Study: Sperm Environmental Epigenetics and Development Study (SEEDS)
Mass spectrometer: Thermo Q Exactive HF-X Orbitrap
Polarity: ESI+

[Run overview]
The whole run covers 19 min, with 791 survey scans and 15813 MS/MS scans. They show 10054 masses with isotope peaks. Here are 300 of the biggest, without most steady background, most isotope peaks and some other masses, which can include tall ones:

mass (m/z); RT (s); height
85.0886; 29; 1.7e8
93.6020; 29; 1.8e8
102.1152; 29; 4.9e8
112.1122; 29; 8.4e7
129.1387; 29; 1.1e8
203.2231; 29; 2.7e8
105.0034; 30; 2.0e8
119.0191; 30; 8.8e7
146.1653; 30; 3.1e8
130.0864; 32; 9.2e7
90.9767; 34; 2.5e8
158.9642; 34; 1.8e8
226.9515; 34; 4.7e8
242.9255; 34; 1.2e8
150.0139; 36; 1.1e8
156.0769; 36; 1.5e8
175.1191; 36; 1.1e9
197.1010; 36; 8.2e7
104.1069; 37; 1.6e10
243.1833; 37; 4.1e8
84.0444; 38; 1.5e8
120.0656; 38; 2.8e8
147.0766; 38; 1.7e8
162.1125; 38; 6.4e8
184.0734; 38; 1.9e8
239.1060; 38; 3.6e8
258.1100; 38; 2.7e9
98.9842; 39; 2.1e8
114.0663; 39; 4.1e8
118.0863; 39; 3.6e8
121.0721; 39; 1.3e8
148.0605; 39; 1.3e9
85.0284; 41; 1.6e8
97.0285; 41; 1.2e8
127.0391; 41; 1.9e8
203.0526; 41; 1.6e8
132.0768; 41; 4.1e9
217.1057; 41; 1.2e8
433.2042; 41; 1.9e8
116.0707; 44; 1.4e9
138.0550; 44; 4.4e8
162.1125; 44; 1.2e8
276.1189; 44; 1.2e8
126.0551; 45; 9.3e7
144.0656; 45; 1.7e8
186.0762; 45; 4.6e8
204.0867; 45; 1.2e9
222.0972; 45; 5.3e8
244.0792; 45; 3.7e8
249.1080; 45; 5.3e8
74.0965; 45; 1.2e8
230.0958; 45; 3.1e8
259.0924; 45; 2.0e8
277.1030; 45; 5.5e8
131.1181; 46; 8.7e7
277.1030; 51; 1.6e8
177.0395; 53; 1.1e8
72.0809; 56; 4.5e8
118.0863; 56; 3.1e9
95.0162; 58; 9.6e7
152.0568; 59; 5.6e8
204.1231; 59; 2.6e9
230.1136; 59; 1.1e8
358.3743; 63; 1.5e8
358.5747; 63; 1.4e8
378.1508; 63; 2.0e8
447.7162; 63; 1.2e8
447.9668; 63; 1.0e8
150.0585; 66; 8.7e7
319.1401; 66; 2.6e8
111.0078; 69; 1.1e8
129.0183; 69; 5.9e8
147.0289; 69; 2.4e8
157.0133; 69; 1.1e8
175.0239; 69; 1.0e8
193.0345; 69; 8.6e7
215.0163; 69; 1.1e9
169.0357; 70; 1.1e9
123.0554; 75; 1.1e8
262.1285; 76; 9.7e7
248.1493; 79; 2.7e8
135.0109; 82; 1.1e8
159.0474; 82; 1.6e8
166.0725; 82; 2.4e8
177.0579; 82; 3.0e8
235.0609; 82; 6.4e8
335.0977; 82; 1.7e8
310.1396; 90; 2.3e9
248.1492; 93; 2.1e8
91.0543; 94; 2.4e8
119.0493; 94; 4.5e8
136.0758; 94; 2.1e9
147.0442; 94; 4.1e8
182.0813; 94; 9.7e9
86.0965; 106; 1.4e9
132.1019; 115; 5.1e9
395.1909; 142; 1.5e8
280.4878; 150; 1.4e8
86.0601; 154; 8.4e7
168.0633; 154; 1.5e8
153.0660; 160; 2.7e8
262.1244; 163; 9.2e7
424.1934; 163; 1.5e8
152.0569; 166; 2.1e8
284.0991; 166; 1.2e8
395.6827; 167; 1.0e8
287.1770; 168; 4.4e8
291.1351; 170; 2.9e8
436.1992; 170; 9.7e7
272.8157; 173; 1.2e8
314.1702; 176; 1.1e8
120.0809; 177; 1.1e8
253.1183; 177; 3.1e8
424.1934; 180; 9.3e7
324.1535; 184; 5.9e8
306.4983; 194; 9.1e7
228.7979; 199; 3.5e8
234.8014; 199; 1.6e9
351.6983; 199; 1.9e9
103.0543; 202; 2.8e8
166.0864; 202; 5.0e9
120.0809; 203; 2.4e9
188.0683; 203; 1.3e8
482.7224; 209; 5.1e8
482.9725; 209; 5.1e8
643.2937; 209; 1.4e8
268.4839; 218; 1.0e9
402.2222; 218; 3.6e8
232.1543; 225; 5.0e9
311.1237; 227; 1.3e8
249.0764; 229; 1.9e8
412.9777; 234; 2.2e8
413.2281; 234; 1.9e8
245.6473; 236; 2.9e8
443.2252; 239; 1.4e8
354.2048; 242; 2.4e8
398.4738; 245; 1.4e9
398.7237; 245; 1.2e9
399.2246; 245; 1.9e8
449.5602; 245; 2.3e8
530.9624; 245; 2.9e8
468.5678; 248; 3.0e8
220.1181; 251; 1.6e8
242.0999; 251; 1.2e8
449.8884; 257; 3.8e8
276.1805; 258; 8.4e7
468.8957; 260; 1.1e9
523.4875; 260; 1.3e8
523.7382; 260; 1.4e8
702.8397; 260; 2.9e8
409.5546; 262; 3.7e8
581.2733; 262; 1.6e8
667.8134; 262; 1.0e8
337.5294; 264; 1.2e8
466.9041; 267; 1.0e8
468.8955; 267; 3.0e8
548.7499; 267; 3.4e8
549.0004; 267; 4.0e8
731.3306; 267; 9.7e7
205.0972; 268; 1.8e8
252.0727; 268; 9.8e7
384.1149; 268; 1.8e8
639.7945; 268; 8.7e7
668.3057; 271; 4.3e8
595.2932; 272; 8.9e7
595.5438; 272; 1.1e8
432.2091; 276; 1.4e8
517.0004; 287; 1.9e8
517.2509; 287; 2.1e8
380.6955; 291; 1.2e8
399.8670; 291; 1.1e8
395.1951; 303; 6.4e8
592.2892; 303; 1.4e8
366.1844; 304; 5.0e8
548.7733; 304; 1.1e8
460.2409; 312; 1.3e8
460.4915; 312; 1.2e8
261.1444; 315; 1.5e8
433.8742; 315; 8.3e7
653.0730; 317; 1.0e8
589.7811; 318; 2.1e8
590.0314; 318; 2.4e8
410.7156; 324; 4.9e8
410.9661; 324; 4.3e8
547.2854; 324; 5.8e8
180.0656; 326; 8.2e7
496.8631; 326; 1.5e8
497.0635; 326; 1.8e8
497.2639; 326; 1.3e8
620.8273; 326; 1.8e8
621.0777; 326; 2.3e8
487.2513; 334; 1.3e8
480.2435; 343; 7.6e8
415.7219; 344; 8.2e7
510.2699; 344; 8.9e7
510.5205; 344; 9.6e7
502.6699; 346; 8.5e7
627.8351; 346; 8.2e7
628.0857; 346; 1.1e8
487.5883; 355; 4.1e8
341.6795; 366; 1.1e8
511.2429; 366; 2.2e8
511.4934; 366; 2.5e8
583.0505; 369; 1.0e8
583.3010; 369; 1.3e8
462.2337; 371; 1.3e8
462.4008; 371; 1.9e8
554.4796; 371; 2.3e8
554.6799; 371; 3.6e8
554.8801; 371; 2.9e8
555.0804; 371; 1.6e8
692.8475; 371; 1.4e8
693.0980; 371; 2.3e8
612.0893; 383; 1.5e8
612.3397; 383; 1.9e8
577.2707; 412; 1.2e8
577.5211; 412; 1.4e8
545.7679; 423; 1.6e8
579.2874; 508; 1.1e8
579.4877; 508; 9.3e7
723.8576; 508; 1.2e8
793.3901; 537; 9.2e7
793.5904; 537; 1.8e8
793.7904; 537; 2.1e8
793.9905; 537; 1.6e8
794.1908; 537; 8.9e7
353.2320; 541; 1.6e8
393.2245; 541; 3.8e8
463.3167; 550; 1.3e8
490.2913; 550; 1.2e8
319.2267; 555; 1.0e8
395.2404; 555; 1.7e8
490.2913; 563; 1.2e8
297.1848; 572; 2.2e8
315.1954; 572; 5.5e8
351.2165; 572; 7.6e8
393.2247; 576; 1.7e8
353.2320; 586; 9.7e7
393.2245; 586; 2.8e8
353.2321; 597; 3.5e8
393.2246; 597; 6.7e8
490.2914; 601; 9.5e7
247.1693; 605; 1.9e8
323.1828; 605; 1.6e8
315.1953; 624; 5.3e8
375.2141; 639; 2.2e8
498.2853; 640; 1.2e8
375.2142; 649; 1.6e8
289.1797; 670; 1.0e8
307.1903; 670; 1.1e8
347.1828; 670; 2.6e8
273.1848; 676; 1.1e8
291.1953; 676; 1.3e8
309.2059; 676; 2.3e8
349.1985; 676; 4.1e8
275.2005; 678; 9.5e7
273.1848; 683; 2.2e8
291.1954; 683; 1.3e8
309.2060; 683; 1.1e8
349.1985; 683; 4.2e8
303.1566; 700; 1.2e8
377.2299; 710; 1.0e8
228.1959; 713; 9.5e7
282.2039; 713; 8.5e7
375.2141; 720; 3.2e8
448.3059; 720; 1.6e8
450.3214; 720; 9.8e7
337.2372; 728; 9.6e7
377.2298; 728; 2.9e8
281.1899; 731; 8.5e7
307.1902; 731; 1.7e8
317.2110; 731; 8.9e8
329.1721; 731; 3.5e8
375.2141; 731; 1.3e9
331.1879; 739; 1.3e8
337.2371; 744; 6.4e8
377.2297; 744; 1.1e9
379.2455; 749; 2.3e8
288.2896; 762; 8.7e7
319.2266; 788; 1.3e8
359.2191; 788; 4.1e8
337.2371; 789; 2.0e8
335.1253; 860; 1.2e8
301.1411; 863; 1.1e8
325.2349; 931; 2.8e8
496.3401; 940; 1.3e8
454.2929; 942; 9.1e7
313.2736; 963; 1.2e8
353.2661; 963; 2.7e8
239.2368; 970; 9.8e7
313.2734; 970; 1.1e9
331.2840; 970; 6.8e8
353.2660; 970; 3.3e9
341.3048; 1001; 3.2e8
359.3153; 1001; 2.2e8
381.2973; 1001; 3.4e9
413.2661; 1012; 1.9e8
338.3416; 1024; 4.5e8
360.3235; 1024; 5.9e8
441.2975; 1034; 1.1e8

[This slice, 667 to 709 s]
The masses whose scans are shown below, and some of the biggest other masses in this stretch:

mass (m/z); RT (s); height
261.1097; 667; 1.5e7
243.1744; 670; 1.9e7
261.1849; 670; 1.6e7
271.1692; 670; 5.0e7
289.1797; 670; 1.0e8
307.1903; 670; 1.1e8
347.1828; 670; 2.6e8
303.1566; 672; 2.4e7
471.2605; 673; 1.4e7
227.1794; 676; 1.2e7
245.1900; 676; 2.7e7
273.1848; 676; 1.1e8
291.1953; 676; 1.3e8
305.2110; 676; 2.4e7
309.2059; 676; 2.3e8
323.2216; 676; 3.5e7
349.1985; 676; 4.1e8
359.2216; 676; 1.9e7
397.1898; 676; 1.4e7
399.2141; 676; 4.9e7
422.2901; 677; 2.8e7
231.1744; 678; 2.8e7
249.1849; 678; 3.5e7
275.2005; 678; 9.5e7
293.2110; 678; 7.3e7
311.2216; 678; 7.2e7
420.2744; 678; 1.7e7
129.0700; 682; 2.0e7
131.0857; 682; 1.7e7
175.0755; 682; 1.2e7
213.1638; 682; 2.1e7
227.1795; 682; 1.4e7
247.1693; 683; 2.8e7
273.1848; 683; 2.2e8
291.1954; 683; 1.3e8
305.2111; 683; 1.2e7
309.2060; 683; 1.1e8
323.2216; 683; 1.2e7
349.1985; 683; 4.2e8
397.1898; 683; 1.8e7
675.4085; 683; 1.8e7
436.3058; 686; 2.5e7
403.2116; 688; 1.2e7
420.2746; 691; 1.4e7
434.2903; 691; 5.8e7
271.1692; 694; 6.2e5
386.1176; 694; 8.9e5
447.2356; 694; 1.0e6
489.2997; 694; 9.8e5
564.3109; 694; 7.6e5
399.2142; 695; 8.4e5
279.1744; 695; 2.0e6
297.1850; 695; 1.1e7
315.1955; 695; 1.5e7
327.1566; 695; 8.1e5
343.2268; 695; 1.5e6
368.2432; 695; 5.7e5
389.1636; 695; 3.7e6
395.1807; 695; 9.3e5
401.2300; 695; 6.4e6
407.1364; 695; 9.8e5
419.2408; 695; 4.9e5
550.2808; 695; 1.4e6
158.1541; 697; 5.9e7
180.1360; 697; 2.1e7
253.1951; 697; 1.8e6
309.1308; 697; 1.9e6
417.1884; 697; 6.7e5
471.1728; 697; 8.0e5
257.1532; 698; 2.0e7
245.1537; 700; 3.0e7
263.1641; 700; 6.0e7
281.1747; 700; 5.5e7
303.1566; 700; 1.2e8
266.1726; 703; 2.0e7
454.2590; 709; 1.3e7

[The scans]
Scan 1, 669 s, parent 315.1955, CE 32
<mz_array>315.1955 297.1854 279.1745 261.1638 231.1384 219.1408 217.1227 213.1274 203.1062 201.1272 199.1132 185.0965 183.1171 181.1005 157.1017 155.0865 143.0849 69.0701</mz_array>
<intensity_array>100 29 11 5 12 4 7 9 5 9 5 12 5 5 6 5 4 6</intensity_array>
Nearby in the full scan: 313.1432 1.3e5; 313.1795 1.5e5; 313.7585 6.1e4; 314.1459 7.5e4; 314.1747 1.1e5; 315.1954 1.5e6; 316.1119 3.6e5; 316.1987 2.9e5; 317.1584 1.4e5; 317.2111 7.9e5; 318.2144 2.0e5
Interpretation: Composition C20H27O3+; not identified further. Confidence 1.00.
Peak formulas, by exact mass: 69.0701 C5H9+; 143.0849 C11H11+; 155.0865 C12H11+; 157.1017 C12H13+; 181.1005 C14H13+; 183.1171 C14H15+; 185.0965 C13H13O+; 201.1272 C14H17O+; 203.1062 C13H15O2+; 213.1274 C15H17O+; 217.1227 C14H17O2+ (loss of C6H10O); 231.1384 C15H19O2+ (loss of C5H8O); 261.1638 C20H21+ (loss of 3 H2O); 279.1745 C20H23O+ (loss of 2 H2O); 297.1854 C20H25O2+ (loss of H2O); 315.1955 precursor

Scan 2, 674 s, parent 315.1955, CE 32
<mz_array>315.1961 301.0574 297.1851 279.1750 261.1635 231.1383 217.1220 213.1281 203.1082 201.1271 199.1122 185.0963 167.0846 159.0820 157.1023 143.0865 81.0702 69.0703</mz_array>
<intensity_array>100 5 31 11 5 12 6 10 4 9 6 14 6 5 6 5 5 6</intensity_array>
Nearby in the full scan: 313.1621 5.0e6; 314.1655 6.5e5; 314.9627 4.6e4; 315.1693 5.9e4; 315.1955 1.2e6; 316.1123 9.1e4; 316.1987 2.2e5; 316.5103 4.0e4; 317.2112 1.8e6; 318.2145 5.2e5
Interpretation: Composition C20H27O3+; not identified further. Confidence 1.00.
Peak formulas, by exact mass: 69.0703 C5H9+; 81.0702 C6H9+; 143.0865 C11H11+; 157.1023 C12H13+; 185.0963 C13H13O+; 199.1122 C14H15O+; 201.1271 C14H17O+; 213.1281 C15H17O+; 217.1220 C14H17O2+ (loss of C6H10O); 231.1383 C15H19O2+ (loss of C5H8O); 261.1635 C20H21+ (loss of 3 H2O); 279.1750 C20H23O+ (loss of 2 H2O); 297.1851 C20H25O2+ (loss of H2O); 315.1961 precursor

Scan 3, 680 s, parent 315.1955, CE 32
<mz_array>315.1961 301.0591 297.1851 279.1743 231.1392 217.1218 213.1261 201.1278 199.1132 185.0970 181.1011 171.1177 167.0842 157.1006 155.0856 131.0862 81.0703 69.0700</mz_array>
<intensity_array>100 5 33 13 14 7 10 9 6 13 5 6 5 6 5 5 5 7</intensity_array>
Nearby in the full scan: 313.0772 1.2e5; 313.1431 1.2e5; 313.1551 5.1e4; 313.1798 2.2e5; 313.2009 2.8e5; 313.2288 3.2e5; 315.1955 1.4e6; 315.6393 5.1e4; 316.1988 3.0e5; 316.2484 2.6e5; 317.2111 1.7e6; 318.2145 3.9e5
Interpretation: Composition C20H27O3+; not identified further. Confidence 1.00.
Peak formulas, by exact mass: 69.0700 C5H9+; 81.0703 C6H9+; 131.0862 C10H11+; 155.0856 C12H11+; 157.1006 C12H13+; 171.1177 C13H15+; 181.1011 C14H13+; 185.0970 C13H13O+; 201.1278 C14H17O+; 217.1218 C14H17O2+ (loss of C6H10O); 231.1392 C15H19O2+ (loss of C5H8O); 279.1743 C20H23O+ (loss of 2 H2O); 297.1851 C20H25O2+ (loss of H2O); 315.1961 precursor
Candidates for C20H28O4 [M+H-H2O]+, with the chance of each: PGB3 (LMFA03010141), CCC=CCC(O)C=CC1=C(CC=CCCCC(=O)O)C(=O)CC1, p=0.15; other, p=0.85

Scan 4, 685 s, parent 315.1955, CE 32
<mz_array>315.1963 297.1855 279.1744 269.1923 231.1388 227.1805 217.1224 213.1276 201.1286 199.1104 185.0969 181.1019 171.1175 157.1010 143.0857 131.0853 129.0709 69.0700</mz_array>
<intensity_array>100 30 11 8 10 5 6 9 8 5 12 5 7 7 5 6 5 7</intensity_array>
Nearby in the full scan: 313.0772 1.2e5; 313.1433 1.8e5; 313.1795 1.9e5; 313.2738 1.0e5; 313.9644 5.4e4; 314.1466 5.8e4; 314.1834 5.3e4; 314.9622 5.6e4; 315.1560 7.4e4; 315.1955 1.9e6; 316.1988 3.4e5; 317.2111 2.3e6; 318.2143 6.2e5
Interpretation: Composition C20H27O3+; not identified further. Confidence 1.00.
Peak formulas, by exact mass: 69.0700 C5H9+; 129.0709 C10H9+; 131.0853 C10H11+; 143.0857 C11H11+; 157.1010 C12H13+; 171.1175 C13H15+; 181.1019 C14H13+; 185.0969 C13H13O+; 201.1286 C14H17O+; 213.1276 C15H17O+; 217.1224 C14H17O2+ (loss of C6H10O); 227.1805 C17H23+ (loss of C3H4O3); 231.1388 C15H19O2+ (loss of C5H8O); 279.1744 C20H23O+ (loss of 2 H2O); 297.1855 C20H25O2+ (loss of H2O); 315.1963 precursor

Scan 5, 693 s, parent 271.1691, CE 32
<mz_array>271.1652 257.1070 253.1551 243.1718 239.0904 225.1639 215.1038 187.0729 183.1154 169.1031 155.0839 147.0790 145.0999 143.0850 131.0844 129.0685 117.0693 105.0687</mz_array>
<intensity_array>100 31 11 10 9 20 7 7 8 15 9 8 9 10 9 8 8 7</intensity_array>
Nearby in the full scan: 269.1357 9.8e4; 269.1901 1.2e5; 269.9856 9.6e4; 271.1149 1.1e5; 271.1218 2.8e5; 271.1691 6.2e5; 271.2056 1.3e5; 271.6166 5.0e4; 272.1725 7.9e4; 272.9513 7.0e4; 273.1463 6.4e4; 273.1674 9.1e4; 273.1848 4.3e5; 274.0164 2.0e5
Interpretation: Precursor loses CH2O2 to 225.1639.

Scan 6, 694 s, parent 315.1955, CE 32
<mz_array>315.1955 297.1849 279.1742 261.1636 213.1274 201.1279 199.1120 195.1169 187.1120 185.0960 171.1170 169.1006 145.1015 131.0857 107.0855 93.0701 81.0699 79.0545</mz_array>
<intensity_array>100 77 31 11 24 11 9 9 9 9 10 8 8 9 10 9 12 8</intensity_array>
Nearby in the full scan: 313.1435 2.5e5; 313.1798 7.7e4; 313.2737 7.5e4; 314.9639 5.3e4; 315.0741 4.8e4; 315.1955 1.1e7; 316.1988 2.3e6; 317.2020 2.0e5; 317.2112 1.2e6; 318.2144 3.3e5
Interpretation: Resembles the [M+H-H2O]+ spectrum of prostaglandin J2 (CCCCCC(O)C=CC1=C(C=CCCCCC(=O)O)CCC1=O, m/z 317.2111); the precursor differs by -H2. That gives C20H27O3+. The scaffold is a hypothesis.
Peak formulas, by exact mass: 79.0545 C6H7+; 81.0699 C6H9+; 93.0701 C7H9+; 107.0855 C8H11+; 131.0857 C10H11+; 145.1015 C11H13+; 169.1006 C13H13+; 171.1170 C13H15+; 185.0960 C13H13O+; 187.1120 C13H15O+; 195.1169 C15H15+; 199.1120 C14H15O+; 201.1279 C14H17O+; 213.1274 C15H17O+; 279.1742 C20H23O+ (loss of 2 H2O); 297.1849 C20H25O2+ (loss of H2O); 315.1955 precursor

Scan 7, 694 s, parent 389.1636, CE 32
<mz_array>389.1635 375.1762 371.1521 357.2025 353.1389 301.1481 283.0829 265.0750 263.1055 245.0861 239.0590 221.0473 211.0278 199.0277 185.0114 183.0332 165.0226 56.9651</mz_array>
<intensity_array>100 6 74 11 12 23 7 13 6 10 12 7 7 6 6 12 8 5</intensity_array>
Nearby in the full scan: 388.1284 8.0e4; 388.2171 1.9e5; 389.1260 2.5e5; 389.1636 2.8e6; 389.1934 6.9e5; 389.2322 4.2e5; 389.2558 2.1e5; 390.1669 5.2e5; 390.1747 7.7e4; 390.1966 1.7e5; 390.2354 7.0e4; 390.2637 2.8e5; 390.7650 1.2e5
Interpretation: Likely metal adduct ion. Confidence 0.59.

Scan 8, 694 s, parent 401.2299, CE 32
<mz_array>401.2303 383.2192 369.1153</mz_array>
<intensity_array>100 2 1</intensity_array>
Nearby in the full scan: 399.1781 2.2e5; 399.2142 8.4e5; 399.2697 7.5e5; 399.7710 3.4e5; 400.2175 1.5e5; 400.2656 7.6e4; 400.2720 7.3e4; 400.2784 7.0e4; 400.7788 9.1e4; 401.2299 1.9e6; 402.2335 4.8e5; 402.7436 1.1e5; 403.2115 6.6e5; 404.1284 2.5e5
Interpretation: Best ion formula, uncertain: C22H34NaO5+. Confidence 0.82.
Peak formulas, by exact mass: 383.2192 C22H32NaO4+ (loss of H2O); 401.2303 precursor

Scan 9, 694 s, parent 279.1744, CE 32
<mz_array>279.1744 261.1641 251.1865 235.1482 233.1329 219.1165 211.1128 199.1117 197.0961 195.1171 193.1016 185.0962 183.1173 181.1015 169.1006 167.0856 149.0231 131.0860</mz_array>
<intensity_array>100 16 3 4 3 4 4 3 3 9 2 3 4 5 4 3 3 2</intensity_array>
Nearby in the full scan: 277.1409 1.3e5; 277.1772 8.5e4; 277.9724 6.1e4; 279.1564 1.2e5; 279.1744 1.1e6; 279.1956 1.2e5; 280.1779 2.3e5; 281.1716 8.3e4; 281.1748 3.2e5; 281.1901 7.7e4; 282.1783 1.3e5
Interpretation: A weak lead: FA 20:8, C20H24O2, [M+H-H2O]+. Confidence 0.54.
Peak formulas, by exact mass: 131.0860 C10H11+; 167.0856 C13H11+; 169.1006 C13H13+; 181.1015 C14H13+ (loss of C6H10O); 183.1173 C14H15+ (loss of C6H8O); 185.0962 C13H13O+ (loss of C7H10); 193.1016 C15H13+ (loss of C5H10O); 195.1171 C15H15+ (loss of C5H8O); 197.0961 C14H13O+ (loss of C6H10); 199.1117 C14H15O+ (loss of C6H8); 211.1128 C15H15O+ (loss of C5H8); 219.1165 C17H15+ (loss of C3H8O); 233.1329 C18H17+ (loss of C2H6O); 235.1482 C18H19+ (loss of C2H4O); 261.1641 C20H21+ (loss of H2O); 279.1744 precursor

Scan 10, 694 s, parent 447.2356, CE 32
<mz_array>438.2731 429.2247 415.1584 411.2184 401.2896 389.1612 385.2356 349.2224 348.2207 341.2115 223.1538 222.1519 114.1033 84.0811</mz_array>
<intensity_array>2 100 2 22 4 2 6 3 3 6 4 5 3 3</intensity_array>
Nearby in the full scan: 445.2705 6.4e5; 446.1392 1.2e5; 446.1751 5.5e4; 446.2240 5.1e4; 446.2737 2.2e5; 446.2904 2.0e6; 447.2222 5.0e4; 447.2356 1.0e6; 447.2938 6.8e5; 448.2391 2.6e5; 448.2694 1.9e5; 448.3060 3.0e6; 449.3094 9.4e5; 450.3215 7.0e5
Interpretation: Precursor loses H2O to 429.2247.

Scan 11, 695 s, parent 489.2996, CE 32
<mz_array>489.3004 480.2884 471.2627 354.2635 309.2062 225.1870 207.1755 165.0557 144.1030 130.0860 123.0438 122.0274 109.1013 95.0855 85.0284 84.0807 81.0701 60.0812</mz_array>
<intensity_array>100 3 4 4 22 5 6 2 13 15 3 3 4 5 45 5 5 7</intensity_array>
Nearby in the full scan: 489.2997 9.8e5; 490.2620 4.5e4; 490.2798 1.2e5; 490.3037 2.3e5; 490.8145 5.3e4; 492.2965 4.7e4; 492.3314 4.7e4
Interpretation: By mass alone: 130.0860 C6H12NO2+, 123.0438 C7H7O2+, 109.1013 C8H13+, 95.0855 C7H11+, 85.0284 C4H5O2+, 84.0807 C5H10N+, 81.0701 C6H9+, 60.0812 C3H10N+.

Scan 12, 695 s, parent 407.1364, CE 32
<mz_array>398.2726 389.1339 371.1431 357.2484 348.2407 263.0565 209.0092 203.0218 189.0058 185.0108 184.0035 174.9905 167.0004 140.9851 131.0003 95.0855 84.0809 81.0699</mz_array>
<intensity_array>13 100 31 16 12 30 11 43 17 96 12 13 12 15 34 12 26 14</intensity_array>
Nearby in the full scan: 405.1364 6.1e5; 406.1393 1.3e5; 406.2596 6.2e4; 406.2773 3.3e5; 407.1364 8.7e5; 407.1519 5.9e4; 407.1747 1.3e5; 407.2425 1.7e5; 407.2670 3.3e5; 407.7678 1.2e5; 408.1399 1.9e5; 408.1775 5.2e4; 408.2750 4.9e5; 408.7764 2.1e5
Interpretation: By mass alone: 95.0855 C7H11+, 84.0809 C5H10N+, 81.0699 C6H9+.

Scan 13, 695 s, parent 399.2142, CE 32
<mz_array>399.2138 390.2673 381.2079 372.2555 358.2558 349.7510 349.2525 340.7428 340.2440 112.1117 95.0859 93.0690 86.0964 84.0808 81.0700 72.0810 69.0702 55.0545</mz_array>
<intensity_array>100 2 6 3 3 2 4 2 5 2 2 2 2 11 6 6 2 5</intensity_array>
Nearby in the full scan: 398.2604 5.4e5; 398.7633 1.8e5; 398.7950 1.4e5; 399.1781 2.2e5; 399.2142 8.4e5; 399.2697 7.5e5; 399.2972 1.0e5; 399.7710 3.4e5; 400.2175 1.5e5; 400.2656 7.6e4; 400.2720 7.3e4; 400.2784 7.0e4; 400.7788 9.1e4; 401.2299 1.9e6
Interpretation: By mass alone: 112.1117 C7H14N+, 95.0859 C7H11+, 86.0964 C5H12N+, 84.0808 C5H10N+, 81.0700 C6H9+, 72.0810 C4H10N+, 69.0702 C5H9+, 55.0545 C4H7+. The spectrum may be mixed.

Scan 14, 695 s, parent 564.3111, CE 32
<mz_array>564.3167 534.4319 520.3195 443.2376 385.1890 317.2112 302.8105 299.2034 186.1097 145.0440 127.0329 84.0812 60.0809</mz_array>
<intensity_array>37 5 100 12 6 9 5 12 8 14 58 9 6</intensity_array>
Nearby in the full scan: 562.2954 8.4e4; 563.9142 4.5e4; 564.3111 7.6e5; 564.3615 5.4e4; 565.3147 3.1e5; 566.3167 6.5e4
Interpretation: By mass alone: 84.0812 C5H10N+, 60.0809 C3H10N+.

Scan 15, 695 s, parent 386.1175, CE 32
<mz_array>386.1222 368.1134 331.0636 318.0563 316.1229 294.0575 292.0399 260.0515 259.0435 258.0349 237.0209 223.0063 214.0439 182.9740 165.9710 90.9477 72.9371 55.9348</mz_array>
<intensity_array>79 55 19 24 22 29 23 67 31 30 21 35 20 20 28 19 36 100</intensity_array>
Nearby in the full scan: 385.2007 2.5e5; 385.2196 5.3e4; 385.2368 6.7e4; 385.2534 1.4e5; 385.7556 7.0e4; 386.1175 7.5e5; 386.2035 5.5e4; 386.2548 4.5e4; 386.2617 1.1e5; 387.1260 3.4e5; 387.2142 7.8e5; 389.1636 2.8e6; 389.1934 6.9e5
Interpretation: Likely iron adduct ion: FeC17H29NO3Cl+. Confidence 0.78.

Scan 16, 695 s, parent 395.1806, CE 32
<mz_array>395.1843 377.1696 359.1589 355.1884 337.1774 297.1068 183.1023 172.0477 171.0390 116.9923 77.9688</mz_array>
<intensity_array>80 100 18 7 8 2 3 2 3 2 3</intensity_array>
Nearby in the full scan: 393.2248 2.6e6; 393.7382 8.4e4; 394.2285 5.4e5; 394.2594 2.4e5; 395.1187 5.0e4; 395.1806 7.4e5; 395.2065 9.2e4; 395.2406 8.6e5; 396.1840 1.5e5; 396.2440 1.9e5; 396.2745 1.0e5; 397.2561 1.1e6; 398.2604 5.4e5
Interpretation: Formula candidates: C15H33NaO8P+, score 0.66. If right, neutral C15H33O8P, [M+Na]+. Under C15H33NaO8P+: fragment formulas: 377.1696 C15H31NaO7P+, 355.1884 C15H32O7P+, 337.1774 C15H30O6P+. Precursor loses H2O to 377.1696. The spectrum may be mixed.

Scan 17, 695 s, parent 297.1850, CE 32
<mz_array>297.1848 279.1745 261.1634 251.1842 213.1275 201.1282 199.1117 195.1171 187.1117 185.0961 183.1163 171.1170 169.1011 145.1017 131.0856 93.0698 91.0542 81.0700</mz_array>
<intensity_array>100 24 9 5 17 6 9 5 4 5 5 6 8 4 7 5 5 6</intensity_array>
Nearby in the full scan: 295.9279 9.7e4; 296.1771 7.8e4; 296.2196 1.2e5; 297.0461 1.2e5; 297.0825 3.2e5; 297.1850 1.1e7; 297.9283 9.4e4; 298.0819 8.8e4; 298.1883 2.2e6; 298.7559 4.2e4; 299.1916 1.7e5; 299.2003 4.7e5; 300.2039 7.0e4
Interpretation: Composition C20H25O2+; not identified further. Confidence 1.00.
Peak formulas, by exact mass: 81.0700 C6H9+; 91.0542 C7H7+; 93.0698 C7H9+; 131.0856 C10H11+; 145.1017 C11H13+; 169.1011 C13H13+; 171.1170 C13H15+; 183.1163 C14H15+; 185.0961 C13H13O+; 187.1117 C13H15O+; 195.1171 C15H15+; 199.1117 C14H15O+ (loss of C6H10O); 201.1282 C14H17O+ (loss of C6H8O); 213.1275 C15H17O+ (loss of C5H8O); 261.1634 C20H21+ (loss of 2 H2O); 279.1745 C20H23O+ (loss of H2O); 297.1848 precursor

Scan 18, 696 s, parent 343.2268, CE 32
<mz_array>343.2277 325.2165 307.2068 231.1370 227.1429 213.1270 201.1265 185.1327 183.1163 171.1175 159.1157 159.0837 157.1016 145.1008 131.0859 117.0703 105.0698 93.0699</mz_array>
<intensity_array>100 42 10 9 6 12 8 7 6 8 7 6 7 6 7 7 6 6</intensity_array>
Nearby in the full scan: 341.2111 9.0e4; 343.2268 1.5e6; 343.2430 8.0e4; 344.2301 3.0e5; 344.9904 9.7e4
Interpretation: Level 3: related to the [M+H-2H2O]+ ion of Prostaglandin E2, CCCCCC(O)C=CC1C(O)CC(=O)C1CC=CCCCC(=O)O, with +C2H2 (+26.0157 Da). Ion formula C22H31O3+. The scaffold is a hypothesis.
Peak formulas, by exact mass: 93.0699 C7H9+; 105.0698 C8H9+; 117.0703 C9H9+; 131.0859 C10H11+; 145.1008 C11H13+; 157.1016 C12H13+; 171.1175 C13H15+; 183.1163 C14H15+; 213.1270 C15H17O+; 227.1429 C16H19O+; 307.2068 C22H27O+ (loss of 2 H2O); 325.2165 C22H29O2+ (loss of H2O); 343.2277 precursor

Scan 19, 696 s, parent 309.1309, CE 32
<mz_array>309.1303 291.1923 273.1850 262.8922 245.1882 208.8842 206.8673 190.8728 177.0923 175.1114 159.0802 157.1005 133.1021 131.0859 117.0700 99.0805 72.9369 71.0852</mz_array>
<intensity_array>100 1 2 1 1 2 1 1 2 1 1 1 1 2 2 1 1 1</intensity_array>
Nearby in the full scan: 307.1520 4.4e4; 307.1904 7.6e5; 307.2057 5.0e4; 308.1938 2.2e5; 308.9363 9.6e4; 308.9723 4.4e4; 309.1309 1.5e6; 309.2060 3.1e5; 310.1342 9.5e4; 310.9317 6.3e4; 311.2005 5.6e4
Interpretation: Best ion formula, uncertain: C14H22NaO6+. The call may need more than this one scan.

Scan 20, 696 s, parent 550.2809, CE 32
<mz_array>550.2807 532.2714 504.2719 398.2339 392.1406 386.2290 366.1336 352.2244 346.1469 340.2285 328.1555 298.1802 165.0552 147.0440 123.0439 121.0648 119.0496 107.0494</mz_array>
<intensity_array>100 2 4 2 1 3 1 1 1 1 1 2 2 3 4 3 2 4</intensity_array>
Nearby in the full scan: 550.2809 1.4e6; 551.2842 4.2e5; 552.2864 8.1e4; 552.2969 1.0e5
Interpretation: Best ion formula, uncertain: C32H40NO7+. Confidence 0.51.
Peak formulas, by exact mass: 107.0494 C7H7O+; 119.0496 C8H7O+; 121.0648 C8H9O+; 123.0439 C7H7O2+; 147.0440 C9H7O2+; 165.0552 C9H9O3+; 298.1802 C19H24NO2+; 328.1555 C19H22NO4+; 340.2285 C22H30NO2+; 352.2244 C20H32O5+•; 366.1336 C21H20NO5+; 386.2290 C20H34O7+•; 398.2339 C24H32NO4+; 532.2714 C32H38NO6+ (loss of H2O); 550.2807 precursor

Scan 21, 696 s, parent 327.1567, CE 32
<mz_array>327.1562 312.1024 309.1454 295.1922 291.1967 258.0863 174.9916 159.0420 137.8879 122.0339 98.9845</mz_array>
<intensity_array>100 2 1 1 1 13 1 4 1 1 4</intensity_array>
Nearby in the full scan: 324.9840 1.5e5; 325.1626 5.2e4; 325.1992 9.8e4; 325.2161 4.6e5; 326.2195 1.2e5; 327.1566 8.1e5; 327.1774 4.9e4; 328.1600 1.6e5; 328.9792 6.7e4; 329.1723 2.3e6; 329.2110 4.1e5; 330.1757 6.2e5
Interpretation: Best ion formula, uncertain: C18H24NaO4+. Confidence 0.70.
Peak formulas, by exact mass: 159.0420 C8H8NaO2+; 258.0863 C13H15NaO4+•; 309.1454 C18H22NaO3+ (loss of H2O); 327.1562 precursor

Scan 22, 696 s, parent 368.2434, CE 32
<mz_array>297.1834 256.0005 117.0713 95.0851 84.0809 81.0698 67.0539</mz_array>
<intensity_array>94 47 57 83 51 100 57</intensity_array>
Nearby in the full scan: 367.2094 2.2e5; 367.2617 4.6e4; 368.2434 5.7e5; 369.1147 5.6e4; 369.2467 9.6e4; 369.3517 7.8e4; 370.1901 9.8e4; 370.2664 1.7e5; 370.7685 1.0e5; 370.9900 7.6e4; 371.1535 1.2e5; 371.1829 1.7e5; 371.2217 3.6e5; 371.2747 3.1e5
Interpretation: Best ion formula, uncertain: C20H34NO5+. Confidence 0.83.
Peak formulas, by exact mass: 67.0539 C5H7+; 81.0698 C6H9+; 95.0851 C7H11+

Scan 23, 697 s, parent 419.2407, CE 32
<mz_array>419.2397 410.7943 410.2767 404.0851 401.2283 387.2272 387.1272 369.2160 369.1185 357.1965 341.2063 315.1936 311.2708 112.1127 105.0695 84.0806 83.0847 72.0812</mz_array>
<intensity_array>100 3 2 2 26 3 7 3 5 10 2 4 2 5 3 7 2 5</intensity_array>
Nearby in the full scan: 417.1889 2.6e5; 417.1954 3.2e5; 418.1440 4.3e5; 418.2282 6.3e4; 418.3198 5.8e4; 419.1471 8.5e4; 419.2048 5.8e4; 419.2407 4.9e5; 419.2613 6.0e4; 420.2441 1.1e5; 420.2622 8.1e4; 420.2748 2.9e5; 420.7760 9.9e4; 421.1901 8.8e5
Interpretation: By mass alone: 112.1127 C7H14N+, 105.0695 C8H9+, 84.0806 C5H10N+, 72.0812 C4H10N+.

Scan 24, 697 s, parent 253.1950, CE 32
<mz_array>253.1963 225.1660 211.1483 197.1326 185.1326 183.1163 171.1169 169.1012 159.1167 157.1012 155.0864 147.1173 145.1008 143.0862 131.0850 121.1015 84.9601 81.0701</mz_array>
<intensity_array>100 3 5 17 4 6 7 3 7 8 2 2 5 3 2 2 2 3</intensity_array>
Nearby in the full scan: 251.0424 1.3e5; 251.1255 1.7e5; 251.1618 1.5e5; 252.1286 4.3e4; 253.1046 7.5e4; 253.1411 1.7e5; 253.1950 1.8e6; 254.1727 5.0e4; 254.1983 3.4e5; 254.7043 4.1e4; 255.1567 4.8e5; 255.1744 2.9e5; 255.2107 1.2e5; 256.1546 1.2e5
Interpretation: Composition C19H25+; not identified further. Confidence 1.00.
Peak formulas, by exact mass: 81.0701 C6H9+; 121.1015 C9H13+; 131.0850 C10H11+; 143.0862 C11H11+; 145.1008 C11H13+; 147.1173 C11H15+; 155.0864 C12H11+ (loss of C7H14); 157.1012 C12H13+ (loss of C7H12); 159.1167 C12H15+ (loss of C7H10); 169.1012 C13H13+ (loss of C6H12); 171.1169 C13H15+ (loss of C6H10); 183.1163 C14H15+ (loss of C5H10); 185.1326 C14H17+ (loss of C5H8); 197.1326 C15H17+ (loss of C4H8); 211.1483 C16H19+ (loss of C3H6); 253.1963 precursor

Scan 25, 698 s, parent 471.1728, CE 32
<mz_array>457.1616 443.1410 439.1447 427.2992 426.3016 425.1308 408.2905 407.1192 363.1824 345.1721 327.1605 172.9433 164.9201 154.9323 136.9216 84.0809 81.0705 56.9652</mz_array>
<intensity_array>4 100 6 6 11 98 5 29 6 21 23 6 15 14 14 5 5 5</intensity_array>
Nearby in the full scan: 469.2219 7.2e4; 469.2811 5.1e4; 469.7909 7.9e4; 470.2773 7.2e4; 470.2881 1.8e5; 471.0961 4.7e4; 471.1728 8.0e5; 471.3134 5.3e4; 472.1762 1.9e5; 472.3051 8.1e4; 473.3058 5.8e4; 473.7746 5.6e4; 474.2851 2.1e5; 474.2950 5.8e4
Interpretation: Precursor loses C2H4 to 443.1410, C2H6O to 425.1308. By mass alone: 84.0809 C5H10N+, 81.0705 C6H9+.

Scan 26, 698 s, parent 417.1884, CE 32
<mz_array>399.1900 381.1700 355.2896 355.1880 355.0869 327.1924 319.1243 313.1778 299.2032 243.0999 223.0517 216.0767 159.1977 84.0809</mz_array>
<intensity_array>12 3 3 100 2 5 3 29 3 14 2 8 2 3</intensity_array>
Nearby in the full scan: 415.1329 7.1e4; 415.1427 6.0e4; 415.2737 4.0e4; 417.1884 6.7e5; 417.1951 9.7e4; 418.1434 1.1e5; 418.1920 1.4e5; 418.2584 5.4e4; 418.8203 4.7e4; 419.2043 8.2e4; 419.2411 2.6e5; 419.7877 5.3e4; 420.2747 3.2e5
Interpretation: Best ion formula, uncertain: C21H30NaO7+. Another ion of the same compound would help confirm this. Confidence 0.84.
Peak formulas, by exact mass: 243.0999 C13H16NaO3+; 313.1778 C18H26NaO3+; 327.1924 C19H28NaO3+ (loss of C2H2O4); 355.1880 C20H28NaO4+ (loss of CH2O3)

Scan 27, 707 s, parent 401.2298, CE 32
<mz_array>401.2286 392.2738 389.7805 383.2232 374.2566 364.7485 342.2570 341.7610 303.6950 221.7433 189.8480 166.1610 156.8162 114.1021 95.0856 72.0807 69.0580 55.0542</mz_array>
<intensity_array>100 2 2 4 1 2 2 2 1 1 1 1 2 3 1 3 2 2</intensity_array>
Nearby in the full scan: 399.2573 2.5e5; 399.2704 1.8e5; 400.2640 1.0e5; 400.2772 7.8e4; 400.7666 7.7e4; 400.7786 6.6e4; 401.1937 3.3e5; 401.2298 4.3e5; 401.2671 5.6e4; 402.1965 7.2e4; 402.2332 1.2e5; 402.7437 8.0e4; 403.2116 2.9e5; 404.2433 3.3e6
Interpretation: Best ion formula, uncertain: C22H34NaO5+. This scan alone may not settle the call. The spectrum may be mixed.

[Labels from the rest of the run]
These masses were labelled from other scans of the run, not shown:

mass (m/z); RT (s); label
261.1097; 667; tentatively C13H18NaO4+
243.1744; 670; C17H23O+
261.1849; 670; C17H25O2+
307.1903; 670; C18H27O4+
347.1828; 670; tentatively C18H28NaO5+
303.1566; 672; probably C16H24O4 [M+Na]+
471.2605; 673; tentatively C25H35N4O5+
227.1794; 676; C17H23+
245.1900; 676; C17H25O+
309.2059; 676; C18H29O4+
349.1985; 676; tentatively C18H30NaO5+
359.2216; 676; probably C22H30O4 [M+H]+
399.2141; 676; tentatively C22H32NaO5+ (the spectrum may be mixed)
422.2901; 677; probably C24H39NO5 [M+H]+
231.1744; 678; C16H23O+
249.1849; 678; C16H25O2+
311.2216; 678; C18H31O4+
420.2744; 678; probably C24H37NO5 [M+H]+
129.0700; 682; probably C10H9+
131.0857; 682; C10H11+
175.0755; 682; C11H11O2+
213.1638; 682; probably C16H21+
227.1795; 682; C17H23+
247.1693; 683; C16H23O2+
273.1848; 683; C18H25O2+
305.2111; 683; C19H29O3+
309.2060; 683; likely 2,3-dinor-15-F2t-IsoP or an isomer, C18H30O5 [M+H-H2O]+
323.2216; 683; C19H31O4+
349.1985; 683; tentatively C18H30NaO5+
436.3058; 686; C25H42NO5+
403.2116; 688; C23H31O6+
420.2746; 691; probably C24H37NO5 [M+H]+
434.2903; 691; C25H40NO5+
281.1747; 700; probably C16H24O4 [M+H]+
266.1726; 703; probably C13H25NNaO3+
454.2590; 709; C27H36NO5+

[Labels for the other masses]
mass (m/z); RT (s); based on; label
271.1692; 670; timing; probably [M+H-2H2O]+ of the molecule that gives 307.1903 (C18H26O4)
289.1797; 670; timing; probably [M+H-H2O]+ of the molecule that gives 307.1903 (C18H26O4)
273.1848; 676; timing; probably [M+H-2H2O]+ of the molecule that gives 309.2059 (C18H28O4)
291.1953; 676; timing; probably [M+H-H2O]+ of the molecule that gives 309.2059 (C18H28O4)
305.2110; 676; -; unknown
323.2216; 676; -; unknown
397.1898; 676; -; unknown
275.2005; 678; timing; probably [M+H-2H2O]+ of the molecule that gives 311.2216 (C18H30O4)
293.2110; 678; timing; probably [M+H-H2O]+ of the molecule that gives 311.2216 (C18H30O4)
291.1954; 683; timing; probably [M+H-2H2O]+ of the molecule that gives 309.2060 (likely 2,3-dinor-15-F2t-IsoP or an isomer)
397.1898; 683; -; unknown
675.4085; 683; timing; probably [2M+Na]+ of the molecule that gives 309.2060 (likely 2,3-dinor-15-F2t-IsoP or an isomer)
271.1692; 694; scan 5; unknown
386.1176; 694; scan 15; probably an iron adduct ion
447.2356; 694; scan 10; unknown
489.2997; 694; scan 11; unknown
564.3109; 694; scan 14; unknown
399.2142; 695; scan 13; unknown
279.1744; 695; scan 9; tentatively FA 20:8, C20H24O2 [M+H-H2O]+
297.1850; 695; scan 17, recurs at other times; C20H25O2+ (perhaps background, or a peak's tail)
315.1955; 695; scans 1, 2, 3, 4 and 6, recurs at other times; C20H27O3+ (perhaps background, or a peak's tail)
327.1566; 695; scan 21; tentatively C18H24NaO4+
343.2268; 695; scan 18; C22H31O3+
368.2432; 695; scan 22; tentatively C20H34NO5+
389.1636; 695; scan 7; probably a metal adduct ion
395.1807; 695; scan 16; unknown
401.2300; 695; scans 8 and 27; tentatively C22H34NaO5+
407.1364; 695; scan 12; unknown
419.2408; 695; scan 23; unknown
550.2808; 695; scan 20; tentatively C32H40NO7+
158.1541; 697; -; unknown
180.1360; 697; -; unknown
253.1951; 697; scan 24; C19H25+
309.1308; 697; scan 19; tentatively C14H22NaO6+
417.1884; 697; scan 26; tentatively C21H30NaO7+
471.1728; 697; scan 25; unknown
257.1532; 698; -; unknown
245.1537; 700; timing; probably [M+H-2H2O]+ of the molecule that gives 281.1747 (C16H24O4)
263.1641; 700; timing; probably [M+H-H2O]+ of the molecule that gives 281.1747 (C16H24O4)
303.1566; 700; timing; probably [M+Na]+ of the molecule that gives 281.1747 (C16H24O4)

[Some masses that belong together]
- At 670 s, 3 masses probably come from one molecule, C18H26O4: 307.1903 [M+H]+, 289.1797 [M+H-H2O]+ and 271.1692 [M+H-2H2O]+.
- At 676 s, 3 masses probably come from one molecule, C18H28O4: 309.2059 [M+H]+, 291.1953 [M+H-H2O]+ and 273.1848 [M+H-2H2O]+.
- At 678 s, 3 masses probably come from one molecule, C18H30O4: 311.2216 [M+H]+, 293.2110 [M+H-H2O]+ and 275.2005 [M+H-2H2O]+.
- At 683 s, 3 masses probably come from one molecule, likely 2,3-dinor-15-F2t-IsoP or an isomer (C18H30O5): 309.2060 [M+H-H2O]+, 291.1954 [M+H-2H2O]+ and 675.4085 [2M+Na]+.
- At 700 s, 4 masses probably come from one molecule, C16H24O4: 281.1747 [M+H]+, 303.1566 [M+Na]+, 263.1641 [M+H-H2O]+ and 245.1537 [M+H-2H2O]+.